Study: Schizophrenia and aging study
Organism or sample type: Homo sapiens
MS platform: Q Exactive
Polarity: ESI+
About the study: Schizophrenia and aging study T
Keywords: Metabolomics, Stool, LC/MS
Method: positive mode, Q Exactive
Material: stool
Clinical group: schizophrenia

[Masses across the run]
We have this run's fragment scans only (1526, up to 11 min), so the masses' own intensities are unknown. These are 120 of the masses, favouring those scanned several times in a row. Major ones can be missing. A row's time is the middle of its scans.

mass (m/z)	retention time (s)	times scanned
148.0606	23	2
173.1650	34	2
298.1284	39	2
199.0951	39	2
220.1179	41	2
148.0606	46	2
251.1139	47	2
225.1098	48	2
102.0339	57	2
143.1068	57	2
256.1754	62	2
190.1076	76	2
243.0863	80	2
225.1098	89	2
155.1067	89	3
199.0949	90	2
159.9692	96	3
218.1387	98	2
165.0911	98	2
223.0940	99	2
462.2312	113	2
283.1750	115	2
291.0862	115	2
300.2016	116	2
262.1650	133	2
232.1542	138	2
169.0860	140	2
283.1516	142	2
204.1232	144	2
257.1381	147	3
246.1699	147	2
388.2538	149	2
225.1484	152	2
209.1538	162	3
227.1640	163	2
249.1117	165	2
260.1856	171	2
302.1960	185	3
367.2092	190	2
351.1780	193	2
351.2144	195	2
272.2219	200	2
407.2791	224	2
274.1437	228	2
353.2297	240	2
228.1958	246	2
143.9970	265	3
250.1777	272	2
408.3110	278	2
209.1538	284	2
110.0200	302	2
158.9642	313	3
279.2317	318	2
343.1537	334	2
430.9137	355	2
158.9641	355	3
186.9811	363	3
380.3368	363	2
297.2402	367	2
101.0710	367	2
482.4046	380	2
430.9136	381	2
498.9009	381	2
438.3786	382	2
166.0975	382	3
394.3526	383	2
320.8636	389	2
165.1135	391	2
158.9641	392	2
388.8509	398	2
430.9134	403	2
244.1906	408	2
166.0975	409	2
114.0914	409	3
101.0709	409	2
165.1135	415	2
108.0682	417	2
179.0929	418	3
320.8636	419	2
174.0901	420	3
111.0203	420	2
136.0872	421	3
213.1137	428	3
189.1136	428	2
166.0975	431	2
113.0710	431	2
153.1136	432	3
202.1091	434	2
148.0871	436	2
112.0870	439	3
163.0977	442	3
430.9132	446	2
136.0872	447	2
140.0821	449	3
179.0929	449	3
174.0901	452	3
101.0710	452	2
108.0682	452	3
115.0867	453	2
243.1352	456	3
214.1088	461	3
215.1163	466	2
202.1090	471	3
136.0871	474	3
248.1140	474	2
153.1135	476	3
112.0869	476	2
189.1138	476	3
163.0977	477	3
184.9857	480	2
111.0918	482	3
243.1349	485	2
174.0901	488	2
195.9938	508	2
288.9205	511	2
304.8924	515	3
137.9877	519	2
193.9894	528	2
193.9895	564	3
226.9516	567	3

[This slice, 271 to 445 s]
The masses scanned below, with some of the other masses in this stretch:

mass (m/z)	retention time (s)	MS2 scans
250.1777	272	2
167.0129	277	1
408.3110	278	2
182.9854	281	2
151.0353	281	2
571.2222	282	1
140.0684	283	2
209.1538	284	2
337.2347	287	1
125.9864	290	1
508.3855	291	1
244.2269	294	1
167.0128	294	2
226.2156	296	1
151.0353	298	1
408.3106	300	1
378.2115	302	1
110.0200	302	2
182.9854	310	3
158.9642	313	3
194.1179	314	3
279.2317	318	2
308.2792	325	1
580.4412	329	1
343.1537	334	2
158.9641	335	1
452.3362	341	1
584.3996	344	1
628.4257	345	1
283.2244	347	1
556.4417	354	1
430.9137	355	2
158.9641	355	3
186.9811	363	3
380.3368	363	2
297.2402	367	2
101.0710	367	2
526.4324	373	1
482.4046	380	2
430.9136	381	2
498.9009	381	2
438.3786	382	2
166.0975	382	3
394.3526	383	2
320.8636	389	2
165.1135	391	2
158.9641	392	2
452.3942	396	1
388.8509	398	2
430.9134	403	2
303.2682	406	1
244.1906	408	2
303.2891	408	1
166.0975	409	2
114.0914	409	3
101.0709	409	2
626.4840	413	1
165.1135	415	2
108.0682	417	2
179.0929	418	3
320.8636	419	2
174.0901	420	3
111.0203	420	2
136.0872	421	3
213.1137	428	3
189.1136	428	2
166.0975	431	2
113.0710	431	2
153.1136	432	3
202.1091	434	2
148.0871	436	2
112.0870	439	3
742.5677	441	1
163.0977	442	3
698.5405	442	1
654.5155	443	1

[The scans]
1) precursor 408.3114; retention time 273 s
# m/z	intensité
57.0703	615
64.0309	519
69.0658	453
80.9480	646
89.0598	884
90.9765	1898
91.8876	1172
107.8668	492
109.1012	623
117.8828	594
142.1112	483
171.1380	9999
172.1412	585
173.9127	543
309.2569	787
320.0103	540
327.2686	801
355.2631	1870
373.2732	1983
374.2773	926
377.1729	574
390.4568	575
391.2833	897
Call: Fragment formulas: 391.2833 C24H39O4+, 373.2732 C24H37O3+, 355.2631 C24H35O2+, 327.2686 C23H35O+, 309.2569 C23H33+, 171.1380 C10H19O2+. Ion C24H42NO4+, likely [M+NH4]+ of C24H38O4; structure open.
Possible structures for C24H38O4 [M+NH4]+ (probability): 0.18 3a,7k-chenodeoxy-cholic-acid, CC(CCC(=O)O)C1CCC2C3C(=O)CC4CC(O)CCC4(C)C3CCC12C | 0.04 CC(CCC(=O)O)C1CCC2C3CC(=O)C4CC(O)CCC4(C)C3CCC12C | 0.04 12-Ketolithocholic acid, CC(CCC(=O)O)C1CCC2C3CCC4CC(O)CCC4(C)C3CC(=O)C12C | 0.74 something else

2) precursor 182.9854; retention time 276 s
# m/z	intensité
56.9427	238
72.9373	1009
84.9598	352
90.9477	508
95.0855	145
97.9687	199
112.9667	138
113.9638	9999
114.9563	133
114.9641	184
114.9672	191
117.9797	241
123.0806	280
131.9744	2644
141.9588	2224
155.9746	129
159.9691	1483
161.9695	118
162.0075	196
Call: Reads as inorganic or metal-containing ion.

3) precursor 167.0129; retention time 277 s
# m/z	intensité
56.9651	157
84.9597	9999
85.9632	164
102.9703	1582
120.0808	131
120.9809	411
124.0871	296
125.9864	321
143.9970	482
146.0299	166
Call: Reads as inorganic or metal-containing ion.

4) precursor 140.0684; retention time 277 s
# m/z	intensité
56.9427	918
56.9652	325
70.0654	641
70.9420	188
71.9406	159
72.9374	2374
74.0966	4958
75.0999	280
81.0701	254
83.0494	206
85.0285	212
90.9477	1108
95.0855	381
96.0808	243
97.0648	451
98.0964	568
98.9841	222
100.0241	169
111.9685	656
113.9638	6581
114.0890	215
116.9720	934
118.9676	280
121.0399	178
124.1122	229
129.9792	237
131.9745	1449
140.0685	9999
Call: Small ions: 70.0654 C4H8N+. No formula scored well. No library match.

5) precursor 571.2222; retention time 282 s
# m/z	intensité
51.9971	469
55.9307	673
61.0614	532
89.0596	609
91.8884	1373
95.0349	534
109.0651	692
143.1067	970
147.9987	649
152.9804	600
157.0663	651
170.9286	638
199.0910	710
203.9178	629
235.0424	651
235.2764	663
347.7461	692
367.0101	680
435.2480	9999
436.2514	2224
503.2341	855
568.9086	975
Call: Small ions: 143.1067 C8H15O2+, 109.0651 C7H9O+, 95.0349 C3H3N4+, 89.0596 C4H9O2+. No formula scored well. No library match.

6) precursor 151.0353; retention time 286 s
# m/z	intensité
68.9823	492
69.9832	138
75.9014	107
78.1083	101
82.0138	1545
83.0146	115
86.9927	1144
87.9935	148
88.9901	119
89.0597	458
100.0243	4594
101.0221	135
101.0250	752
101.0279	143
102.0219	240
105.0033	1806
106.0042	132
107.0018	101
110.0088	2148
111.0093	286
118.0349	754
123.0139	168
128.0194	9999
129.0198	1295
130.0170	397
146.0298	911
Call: Likely magnesium adduct ion: MgC5H7N2O2+.

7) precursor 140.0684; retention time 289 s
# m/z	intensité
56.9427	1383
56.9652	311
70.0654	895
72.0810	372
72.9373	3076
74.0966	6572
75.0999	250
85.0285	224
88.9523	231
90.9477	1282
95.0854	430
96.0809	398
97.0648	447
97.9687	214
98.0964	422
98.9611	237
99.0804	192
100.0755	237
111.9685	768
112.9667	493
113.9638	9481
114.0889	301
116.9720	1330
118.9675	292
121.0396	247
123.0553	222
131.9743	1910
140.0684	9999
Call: Small ions: 70.0654 C4H8N+. No formula scored well. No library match.

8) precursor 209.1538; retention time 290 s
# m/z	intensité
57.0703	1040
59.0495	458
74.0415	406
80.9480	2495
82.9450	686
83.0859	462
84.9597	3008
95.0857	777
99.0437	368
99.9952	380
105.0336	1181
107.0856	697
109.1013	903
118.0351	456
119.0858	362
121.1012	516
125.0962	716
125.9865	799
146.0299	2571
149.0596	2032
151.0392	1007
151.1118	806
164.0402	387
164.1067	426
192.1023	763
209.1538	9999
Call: Ion formula probably C13H21O2+. This scan alone may not settle the call.

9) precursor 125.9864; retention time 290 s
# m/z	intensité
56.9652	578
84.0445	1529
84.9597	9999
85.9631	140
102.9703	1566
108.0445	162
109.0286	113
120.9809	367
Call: Likely calcium adduct ion: CaC3H4NO2+.

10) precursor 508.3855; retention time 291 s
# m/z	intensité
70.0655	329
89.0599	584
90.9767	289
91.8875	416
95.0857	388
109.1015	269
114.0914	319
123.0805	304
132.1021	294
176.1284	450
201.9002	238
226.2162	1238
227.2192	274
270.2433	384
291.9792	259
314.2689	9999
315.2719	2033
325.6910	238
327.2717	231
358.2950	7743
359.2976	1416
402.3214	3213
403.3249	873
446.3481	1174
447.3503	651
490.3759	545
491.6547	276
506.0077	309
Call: Small ions: 89.0599 C4H9O2+. Formula candidates: C26H54NO8+, score 0.67. If right, neutral C26H53NO8, [M+H]+. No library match.

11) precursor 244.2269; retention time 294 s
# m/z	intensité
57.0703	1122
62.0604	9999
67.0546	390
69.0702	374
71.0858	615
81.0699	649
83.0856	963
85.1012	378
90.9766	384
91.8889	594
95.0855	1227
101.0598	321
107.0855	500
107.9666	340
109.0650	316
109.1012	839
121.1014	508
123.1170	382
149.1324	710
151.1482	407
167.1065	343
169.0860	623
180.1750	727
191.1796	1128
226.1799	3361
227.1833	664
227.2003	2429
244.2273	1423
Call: Assigned product ions: 227.2003 C14H27O2+, 95.0855 C7H11+, 62.0604 C2H8NO+. NAE 12:0, C14H29NO2, [M+H]+; N-acylethanolamine by its class-specific fragments.

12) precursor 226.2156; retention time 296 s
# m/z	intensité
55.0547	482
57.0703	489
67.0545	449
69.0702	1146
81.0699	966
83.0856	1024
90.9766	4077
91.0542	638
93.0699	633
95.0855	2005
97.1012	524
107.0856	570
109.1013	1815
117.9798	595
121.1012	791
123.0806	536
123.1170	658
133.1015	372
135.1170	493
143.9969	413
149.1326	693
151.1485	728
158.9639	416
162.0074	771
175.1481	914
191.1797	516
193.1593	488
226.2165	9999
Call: Appears at about the same time as scan 11, and the two masses fit one molecule, C14H29NO2, as [M+H]+ there and [M+H-H2O]+ here. The ion is then C14H28NO+.

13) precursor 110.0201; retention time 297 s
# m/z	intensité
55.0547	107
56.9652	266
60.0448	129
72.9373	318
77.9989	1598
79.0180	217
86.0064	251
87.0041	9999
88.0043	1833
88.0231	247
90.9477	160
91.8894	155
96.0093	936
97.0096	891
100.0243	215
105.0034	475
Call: Reads as inorganic or metal-containing ion. This scan alone may not settle the call.

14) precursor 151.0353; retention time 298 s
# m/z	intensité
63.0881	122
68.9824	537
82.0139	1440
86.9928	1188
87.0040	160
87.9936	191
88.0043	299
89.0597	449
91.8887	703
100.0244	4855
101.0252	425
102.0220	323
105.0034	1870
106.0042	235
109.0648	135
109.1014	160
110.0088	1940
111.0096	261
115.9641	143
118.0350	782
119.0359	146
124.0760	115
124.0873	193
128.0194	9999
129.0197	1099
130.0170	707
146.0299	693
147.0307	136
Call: Likely magnesium adduct ion: MgC5H7N2O2+.

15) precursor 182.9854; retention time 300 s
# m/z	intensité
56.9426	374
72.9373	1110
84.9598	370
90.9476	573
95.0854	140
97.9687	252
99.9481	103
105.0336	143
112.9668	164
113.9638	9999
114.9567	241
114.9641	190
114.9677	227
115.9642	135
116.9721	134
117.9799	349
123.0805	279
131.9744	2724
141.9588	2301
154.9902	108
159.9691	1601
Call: Reads as inorganic or metal-containing ion.

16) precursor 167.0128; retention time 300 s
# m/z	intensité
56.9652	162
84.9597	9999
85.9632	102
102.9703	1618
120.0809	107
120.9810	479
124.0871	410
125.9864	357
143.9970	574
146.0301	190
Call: Reads as inorganic or metal-containing ion.

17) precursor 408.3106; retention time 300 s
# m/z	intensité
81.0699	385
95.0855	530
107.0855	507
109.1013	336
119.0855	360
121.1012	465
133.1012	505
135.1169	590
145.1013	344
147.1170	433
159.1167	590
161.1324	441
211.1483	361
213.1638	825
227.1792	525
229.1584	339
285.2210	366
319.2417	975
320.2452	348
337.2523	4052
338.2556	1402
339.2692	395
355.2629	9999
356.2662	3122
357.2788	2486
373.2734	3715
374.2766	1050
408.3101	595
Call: Mass differences fit H2O + NH3 to 373.2734. Tentatively 7alpha-hydroxy-3-oxo-5beta-cholan-24-oate, CC(CCC(=O)O)C1CCC2C3C(O)CC4CC(=O)CCC4(C)C3CCC12C or a related isomer (C24H38O4, [M+NH4]+). Class: Steroids and steroid derivatives.
Possible structures for C24H38O4 [M+NH4]+ (probability): 0.42 7alpha-hydroxy-3-oxo-5beta-cholan-24-oate, CC(CCC(=O)O)C1CCC2C3C(O)CC4CC(=O)CCC4(C)C3CCC12C | 0.24 12alpha-hydroxy-3-oxo-5beta-cholan-24-oate, CC(CCC(=O)O)C1CCC2C3CCC4CC(=O)CCC4(C)C3CC(O)C12C | 0.06 3beta-Hydroxy-11-oxo-5beta-cholan-24-oic Acid, CC(CCC(=O)O)C1CCC2C3CCC4CC(O)CCC4(C)C3C(=O)CC12C | 0.05 CC(CCC(=O)O)C1CCC2C3CC(=O)C4CC(O)CCC4(C)C3CCC12C | 0.23 something else

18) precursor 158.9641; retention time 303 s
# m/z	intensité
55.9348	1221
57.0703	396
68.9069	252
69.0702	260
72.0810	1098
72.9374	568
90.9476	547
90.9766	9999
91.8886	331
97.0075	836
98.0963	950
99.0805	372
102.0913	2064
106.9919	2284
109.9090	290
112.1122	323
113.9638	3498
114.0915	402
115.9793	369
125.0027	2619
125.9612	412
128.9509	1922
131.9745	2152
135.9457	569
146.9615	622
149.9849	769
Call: Reads as salt cluster ion. This scan alone may not settle the call.

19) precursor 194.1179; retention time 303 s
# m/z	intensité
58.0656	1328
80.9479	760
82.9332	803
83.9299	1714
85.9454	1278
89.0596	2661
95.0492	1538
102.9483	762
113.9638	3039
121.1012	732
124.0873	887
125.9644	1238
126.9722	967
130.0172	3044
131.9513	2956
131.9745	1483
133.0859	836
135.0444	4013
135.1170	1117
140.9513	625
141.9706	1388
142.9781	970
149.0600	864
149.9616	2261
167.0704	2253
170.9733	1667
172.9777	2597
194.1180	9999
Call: Mass differences fit C2H7N to 149.0600, C3H9N to 135.0444. Ion formula probably C11H16NO2+. This scan alone may not settle the call. Some main peaks are unassigned, so the spectrum may be mixed.

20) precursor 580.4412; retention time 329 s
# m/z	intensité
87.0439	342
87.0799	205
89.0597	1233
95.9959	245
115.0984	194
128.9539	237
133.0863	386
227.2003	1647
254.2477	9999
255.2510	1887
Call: Formula candidates: C30H62NO9+, score 0.62. Under C30H62NO9+: assigned product ions: 254.2477 C16H32NO+, 227.2003 C14H27O2+, 89.0597 C4H9O2+. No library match.

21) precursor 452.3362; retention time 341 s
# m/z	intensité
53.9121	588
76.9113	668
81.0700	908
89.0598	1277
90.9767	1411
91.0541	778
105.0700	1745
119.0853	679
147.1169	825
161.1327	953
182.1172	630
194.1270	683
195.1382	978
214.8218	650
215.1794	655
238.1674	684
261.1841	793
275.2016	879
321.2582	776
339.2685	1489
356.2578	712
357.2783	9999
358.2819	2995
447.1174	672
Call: Ion formula probably C26H46NO5+.
Possible structures for C26H42O5 [M+NH4]+ (probability): 0.24 CC(=O)OC1CC2CC(O)CCC2(C)C2CCC3(C)C(C(C)CCC(=O)O)CCC3C12 | 0.13 CC(=O)OC1CCC2(C)C(CCC3C2CC(O)C2(C)C(C(C)CCC(=O)O)CCC32)C1 | 0.11 CC(=O)OC1CCC2(C)C(C1)CC(O)C1C2CCC2(C)C(C(C)CCC(=O)O)CCC12 | 0.03 COC(=O)CCCC1CCC2C3C(OC(C)=O)CC4CC(O)CCC4(C)C3CCC12C | 0.49 something else

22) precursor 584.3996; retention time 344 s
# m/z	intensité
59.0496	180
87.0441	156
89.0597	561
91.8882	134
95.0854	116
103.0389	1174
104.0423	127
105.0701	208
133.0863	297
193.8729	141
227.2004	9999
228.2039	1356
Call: Assigned product ions: 227.2004 C14H27O2+, 103.0389 C4H7O3+, 89.0597 C4H9O2+. Tentatively CCCCCCCCCCCC(=O)OCCOCCOCCOCCOCCOCCOCCOCC(=O)O or a related isomer (C28H54O11, [M+NH4]+). Class: Carboxylic acids and derivatives.

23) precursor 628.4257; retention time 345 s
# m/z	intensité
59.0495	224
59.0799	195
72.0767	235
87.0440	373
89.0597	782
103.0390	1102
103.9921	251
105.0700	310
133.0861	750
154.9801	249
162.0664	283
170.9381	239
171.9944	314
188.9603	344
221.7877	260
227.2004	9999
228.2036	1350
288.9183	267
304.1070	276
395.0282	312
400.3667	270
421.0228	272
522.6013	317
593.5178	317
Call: Small ions: 133.0861 C6H13O3+, 103.0390 C4H7O3+, 89.0597 C4H9O2+. No formula scored well. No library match.

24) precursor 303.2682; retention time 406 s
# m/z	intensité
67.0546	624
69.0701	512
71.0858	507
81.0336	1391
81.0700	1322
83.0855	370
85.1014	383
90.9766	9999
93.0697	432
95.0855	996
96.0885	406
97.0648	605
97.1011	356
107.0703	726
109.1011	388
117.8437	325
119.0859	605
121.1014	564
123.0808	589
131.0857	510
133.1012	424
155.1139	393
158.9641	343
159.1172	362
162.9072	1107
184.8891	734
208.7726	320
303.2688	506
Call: The ion is C21H35O+. Some main peaks are unassigned, so the spectrum may be mixed.

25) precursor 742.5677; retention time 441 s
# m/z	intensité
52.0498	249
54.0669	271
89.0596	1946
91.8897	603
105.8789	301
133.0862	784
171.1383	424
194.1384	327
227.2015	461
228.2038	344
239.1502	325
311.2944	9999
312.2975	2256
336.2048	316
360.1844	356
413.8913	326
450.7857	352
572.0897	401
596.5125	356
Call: Small ions: 133.0862 C6H13O3+, 89.0596 C4H9O2+. No formula scored well. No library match.

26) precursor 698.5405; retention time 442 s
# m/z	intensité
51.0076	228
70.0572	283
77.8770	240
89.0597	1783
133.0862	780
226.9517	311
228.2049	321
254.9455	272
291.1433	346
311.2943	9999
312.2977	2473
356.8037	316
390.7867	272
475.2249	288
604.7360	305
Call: [M+NH4]+ of C36H72O11; probably CCCCCCCCCCCCCCCCCC(=O)OCCOCCOCCOCCOCCOCCOCCOCCOCCO or a near isomer. Class: Fatty Acyls.

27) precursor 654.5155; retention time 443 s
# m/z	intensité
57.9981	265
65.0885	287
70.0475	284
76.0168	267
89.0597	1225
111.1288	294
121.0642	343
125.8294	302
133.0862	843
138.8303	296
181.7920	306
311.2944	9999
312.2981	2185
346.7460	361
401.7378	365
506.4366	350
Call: Small ions: 133.0862 C6H13O3+, 89.0597 C4H9O2+. Formula candidates: C34H72NO10+, score 0.13. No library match.

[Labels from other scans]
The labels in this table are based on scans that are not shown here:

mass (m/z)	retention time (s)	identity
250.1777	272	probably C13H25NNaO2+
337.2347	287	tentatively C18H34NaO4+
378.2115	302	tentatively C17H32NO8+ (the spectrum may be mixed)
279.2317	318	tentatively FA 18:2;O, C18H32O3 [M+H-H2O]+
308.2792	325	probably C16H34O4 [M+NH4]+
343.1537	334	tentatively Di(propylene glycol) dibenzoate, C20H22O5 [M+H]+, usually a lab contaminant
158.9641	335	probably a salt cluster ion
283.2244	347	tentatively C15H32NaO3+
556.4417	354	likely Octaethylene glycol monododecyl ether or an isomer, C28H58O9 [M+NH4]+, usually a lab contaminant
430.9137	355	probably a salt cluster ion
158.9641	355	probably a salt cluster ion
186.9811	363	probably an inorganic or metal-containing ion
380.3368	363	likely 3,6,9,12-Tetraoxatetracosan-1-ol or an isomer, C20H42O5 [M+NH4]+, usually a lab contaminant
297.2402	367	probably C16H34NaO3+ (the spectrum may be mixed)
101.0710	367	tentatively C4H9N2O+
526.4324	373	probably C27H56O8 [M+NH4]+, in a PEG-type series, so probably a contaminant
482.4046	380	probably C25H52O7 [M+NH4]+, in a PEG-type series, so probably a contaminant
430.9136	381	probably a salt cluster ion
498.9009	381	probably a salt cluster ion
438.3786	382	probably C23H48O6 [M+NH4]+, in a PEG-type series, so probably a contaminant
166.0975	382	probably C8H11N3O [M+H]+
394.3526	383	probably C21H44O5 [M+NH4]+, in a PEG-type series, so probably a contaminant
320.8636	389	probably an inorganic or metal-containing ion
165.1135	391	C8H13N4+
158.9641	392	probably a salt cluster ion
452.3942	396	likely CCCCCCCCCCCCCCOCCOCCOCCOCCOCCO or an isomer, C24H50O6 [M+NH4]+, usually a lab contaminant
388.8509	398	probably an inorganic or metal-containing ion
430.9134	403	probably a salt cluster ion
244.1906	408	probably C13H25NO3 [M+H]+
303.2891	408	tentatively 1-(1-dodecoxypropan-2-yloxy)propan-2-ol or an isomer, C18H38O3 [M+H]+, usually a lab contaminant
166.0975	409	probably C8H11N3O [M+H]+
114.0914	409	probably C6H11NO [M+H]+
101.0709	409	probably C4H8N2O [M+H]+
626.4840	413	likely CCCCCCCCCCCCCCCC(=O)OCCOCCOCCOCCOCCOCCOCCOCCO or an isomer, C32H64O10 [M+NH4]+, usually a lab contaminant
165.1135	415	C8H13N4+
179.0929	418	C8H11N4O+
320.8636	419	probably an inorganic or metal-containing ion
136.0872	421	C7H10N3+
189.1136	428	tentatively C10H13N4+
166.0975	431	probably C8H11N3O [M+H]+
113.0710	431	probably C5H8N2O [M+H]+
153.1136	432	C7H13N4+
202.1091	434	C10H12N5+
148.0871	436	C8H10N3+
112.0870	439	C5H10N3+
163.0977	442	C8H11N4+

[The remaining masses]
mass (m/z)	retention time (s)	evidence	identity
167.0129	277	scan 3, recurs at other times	probably an inorganic or metal-containing ion (perhaps background, or a peak's tail)
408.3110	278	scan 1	probably C24H38O4 [M+NH4]+
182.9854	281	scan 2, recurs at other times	probably an inorganic or metal-containing ion (perhaps background, or a peak's tail)
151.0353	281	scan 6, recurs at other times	probably a magnesium adduct ion (perhaps background, or a peak's tail)
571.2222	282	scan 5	unlabelled
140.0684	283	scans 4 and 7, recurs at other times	unlabelled (perhaps background, or a peak's tail)
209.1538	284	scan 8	tentatively C13H21O2+
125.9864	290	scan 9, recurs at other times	probably a calcium adduct ion (perhaps background, or a peak's tail)
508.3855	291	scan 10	unlabelled
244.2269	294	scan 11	NAE 12:0, C14H29NO2 [M+H]+
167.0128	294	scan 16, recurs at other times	probably an inorganic or metal-containing ion (perhaps background, or a peak's tail)
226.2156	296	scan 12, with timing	probably [M+H-H2O]+ of the molecule that gives 244.2269 (NAE 12:0)
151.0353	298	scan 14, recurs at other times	probably a magnesium adduct ion (perhaps background, or a peak's tail)
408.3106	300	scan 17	tentatively 7alpha-hydroxy-3-oxo-5beta-cholan-24-oate or an isomer, C24H38O4 [M+NH4]+
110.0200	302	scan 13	probably an inorganic or metal-containing ion
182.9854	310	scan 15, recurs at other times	probably an inorganic or metal-containing ion (perhaps background, or a peak's tail)
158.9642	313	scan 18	probably a salt cluster ion
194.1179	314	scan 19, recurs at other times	tentatively C11H16NO2+ (the spectrum may be mixed) (perhaps background, or a peak's tail)
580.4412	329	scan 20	unlabelled
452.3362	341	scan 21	tentatively C26H46NO5+
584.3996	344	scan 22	tentatively CCCCCCCCCCCC(=O)OCCOCCOCCOCCOCCOCCOCCOCC(=O)O or an isomer, C28H54O11 [M+NH4]+, usually a lab contaminant
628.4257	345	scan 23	unlabelled
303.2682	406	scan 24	probably C21H35O+ (the spectrum may be mixed)
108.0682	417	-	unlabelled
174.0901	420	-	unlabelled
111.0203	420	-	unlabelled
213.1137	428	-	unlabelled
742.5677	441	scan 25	unlabelled
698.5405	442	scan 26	likely CCCCCCCCCCCCCCCCCC(=O)OCCOCCOCCOCCOCCOCCOCCOCCOCCO or an isomer, C36H72O11 [M+NH4]+, usually a lab contaminant
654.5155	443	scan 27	unlabelled

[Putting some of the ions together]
- At 294 s, 2 masses probably come from one molecule, NAE 12:0 (C14H29NO2): 244.2269 [M+H]+ and 226.2156 [M+H-H2O]+.